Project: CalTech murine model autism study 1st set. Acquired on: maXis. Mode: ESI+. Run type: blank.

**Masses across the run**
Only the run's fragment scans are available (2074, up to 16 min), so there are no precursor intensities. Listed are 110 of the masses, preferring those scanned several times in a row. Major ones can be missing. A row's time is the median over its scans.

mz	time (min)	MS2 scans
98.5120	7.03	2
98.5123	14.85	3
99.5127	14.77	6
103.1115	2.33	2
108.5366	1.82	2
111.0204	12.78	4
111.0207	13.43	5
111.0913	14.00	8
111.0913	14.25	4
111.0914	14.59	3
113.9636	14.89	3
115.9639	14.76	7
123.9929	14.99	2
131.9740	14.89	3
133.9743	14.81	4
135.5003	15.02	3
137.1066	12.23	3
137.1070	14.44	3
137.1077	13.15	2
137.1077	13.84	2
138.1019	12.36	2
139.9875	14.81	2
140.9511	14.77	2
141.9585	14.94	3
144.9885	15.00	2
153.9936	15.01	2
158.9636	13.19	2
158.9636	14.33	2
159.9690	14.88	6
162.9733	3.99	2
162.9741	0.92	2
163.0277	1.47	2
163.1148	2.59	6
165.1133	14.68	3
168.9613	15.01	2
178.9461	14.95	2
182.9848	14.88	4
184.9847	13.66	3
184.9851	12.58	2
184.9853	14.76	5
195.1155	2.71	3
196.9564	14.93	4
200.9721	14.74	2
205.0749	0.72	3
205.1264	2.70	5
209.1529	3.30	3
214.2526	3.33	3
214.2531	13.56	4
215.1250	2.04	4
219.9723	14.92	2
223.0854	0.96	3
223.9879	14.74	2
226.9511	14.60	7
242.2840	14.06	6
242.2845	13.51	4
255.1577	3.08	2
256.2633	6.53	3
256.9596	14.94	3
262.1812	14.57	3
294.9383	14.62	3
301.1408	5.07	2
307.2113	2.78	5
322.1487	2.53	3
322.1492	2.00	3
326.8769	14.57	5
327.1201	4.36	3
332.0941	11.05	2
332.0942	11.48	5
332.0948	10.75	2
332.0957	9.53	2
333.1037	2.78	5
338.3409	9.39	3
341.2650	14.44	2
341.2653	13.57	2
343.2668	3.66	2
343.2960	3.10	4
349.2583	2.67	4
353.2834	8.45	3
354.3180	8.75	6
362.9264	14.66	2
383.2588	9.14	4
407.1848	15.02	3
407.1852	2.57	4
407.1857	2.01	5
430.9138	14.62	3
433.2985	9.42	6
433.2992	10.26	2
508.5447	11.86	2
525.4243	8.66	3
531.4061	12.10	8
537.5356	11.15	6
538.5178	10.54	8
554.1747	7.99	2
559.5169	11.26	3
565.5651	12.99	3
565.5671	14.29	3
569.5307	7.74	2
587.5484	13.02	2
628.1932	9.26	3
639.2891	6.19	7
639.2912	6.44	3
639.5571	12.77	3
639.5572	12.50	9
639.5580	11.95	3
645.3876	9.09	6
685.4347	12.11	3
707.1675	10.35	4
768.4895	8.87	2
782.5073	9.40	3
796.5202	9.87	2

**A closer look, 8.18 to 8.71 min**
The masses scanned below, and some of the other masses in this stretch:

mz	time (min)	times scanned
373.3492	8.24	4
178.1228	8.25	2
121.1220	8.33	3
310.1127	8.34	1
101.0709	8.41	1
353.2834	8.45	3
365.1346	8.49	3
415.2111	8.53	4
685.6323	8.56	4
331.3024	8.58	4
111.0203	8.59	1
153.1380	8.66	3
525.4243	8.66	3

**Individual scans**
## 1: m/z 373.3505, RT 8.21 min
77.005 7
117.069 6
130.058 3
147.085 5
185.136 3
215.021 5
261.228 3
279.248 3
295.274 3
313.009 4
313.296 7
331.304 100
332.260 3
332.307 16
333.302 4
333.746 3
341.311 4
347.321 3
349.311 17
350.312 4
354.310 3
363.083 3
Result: Losses from the precursor: C3H6 to 331.304. Fragments with one fitting formula: 117.069 C9H9+.

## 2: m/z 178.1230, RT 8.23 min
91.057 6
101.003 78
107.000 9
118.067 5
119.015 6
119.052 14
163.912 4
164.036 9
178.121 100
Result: Tentative composition C11H16NO+. A better scan would help confirm this.

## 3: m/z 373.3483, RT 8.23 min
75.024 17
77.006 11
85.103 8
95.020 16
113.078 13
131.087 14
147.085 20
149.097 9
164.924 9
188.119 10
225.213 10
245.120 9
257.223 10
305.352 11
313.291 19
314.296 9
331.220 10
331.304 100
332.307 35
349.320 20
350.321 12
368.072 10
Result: Fragments with one fitting formula: 149.097 C10H13O+.

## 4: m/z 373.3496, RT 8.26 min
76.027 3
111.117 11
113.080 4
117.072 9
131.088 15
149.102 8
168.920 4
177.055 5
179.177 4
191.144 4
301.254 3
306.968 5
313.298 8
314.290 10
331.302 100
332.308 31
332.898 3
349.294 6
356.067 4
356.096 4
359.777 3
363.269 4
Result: Losses from the precursor: C3H6 to 331.302. Fragments with one fitting formula: 111.117 C8H15+.

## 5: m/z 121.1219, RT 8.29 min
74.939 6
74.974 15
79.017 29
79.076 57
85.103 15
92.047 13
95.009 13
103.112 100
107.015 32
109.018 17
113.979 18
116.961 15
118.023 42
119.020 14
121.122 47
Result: Losses from the precursor: H2O to 103.112, C3H6 to 79.076. Fragments with one fitting formula: 103.112 C6H15O+.

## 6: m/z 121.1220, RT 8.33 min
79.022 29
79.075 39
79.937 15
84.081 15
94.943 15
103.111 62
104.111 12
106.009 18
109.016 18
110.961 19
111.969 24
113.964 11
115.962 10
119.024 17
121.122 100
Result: Losses from the precursor: H2O to 103.111, C3H6 to 79.075. Fragments with one fitting formula: 103.111 C6H15O+.

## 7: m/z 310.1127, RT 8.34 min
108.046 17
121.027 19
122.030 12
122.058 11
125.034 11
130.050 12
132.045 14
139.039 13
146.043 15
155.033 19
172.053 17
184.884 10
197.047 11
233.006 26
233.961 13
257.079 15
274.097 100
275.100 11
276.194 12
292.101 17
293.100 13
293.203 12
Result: Likely formula C11H19NO9 ([M+H]+, ion C11H20NO9+). Much of the strong signal is not assigned to this ion.

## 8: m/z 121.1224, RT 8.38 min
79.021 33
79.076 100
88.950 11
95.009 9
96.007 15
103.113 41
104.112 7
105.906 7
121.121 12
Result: Losses from the precursor: C3H6 to 79.076.

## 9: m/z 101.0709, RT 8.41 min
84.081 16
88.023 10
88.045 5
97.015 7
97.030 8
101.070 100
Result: Tentative composition C4H9N2O+.

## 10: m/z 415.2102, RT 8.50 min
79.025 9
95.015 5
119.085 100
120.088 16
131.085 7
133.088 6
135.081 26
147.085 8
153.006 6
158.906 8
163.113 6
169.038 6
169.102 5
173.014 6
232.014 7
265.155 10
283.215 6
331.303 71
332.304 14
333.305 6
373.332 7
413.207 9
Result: Tentative composition C24H31O6+.

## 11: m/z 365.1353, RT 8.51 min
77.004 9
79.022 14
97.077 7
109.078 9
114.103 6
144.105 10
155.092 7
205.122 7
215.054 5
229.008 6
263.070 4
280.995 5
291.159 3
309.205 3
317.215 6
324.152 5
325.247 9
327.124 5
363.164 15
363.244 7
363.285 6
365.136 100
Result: The ion is C20H22NaO5+. Another ion of the same compound would help confirm this.

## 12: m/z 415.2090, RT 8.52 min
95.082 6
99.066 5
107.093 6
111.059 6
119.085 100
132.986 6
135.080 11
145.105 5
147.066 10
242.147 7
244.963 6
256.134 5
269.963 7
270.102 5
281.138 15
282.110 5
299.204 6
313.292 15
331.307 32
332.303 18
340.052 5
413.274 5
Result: Tentative composition C22H32NaO6+. (p = 0.57).
Fragment ions: m/z 119.085 C9H11+; m/z 135.080 C9H11O+; m/z 281.138 C15H21O5+

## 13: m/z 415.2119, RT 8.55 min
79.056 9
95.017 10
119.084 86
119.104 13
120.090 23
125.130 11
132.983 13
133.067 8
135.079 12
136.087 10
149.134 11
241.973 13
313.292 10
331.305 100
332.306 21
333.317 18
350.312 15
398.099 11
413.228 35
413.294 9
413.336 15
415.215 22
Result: Tentative composition C24H31O6+. Much of the strong signal is not assigned to this ion.

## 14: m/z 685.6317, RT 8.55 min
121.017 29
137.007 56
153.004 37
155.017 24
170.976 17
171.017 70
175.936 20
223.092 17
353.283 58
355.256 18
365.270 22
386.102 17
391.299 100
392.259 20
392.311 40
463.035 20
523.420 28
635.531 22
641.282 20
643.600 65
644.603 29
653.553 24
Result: No annotation.

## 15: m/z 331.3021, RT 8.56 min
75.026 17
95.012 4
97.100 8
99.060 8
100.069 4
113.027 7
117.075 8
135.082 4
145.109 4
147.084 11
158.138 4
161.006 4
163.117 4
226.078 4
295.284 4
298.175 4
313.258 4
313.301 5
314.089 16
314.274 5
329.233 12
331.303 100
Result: Losses from the precursor: NH3 to 314.274. Fragments with one fitting formula: 97.100 C7H13+, 95.012 C5H3O2+.

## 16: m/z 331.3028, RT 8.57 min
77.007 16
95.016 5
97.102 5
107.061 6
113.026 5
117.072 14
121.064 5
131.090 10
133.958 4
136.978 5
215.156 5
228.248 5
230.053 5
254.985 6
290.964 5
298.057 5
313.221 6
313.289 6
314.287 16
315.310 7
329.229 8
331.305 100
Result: Unknown.

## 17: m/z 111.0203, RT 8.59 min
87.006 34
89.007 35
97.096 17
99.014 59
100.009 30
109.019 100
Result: Likely formula C2H7O3P ([M+H]+, ion C2H8O3P+). Much of the strong signal is not assigned to this ion.

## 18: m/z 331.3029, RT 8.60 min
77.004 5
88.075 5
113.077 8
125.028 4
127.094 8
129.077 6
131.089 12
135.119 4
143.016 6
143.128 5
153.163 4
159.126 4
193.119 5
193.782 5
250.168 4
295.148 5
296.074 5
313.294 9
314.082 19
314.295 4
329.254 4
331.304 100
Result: Fragments with one fitting formula: 143.128 C6H15N4+, 88.075 C4H10NO+.

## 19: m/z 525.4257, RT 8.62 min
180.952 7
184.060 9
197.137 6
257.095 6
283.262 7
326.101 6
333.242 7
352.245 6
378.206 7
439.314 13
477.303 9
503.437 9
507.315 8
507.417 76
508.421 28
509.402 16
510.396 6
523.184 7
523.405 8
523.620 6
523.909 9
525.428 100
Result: Tentative composition C30H57N2O5+. (p = 0.59).
Fragment ions: m/z 184.060 C8H10NO4+; m/z 283.262 C18H35O2+; m/z 352.245 C20H34NO4+; m/z 439.314 C24H43N2O5+; m/z 507.417 C30H55N2O4+; m/z 509.402 C30H55NO5+•; m/z 525.428 precursor

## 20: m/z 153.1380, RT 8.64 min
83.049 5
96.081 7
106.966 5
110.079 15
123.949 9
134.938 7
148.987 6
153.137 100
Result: Tentative composition C9H17N2+.

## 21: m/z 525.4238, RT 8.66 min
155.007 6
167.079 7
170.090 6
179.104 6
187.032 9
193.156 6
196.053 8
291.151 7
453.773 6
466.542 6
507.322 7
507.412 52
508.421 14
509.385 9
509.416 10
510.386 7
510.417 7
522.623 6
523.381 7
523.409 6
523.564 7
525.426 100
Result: Losses from the precursor: H2O to 507.412. Candidate ion formulas, none certain: C30H57N2O5+, score 0.52. Top candidate: [M+H]+ of C30H56N2O5. Assuming C30H57N2O5+: fragments: 507.412 C30H55N2O4+, 155.007 C5H3N2O4+.

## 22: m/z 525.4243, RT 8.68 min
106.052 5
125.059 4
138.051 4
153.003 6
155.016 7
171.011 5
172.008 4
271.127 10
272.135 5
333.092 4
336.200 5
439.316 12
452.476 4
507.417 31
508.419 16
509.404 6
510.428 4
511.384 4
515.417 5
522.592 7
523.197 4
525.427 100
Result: Candidate ion formulas, none certain: C30H57N2O5+, score 0.52. Top candidate: [M+H]+ of C30H56N2O5. Assuming C30H57N2O5+: fragments: 507.417 C30H55N2O4+, 439.316 C24H43N2O5+, 271.127 C12H19N2O5+, 125.059 C7H9O2+.

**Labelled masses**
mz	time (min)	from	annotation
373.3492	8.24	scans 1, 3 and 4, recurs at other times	not assigned (perhaps background, or a peak's tail)
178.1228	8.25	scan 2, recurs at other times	tentatively C11H16NO+ (perhaps background, or a peak's tail)
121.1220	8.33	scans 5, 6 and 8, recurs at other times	not assigned (perhaps background, or a peak's tail)
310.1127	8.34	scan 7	probably C11H19NO9 [M+H]+ (the spectrum may be mixed)
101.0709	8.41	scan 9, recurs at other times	tentatively C4H9N2O+ (perhaps background, or a peak's tail)
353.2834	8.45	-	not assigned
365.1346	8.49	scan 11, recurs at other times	probably C20H22NaO5+ (perhaps background, or a peak's tail)
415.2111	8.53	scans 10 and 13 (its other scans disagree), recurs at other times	tentatively C24H31O6+ (perhaps background, or a peak's tail)
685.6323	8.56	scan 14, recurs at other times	not assigned (perhaps background, or a peak's tail)
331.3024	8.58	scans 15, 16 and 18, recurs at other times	not assigned (perhaps background, or a peak's tail)
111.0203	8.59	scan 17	probably C2H7O3P [M+H]+ (the spectrum may be mixed)
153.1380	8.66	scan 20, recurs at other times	tentatively C9H17N2+ (perhaps background, or a peak's tail)
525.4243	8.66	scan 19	tentatively C30H57N2O5+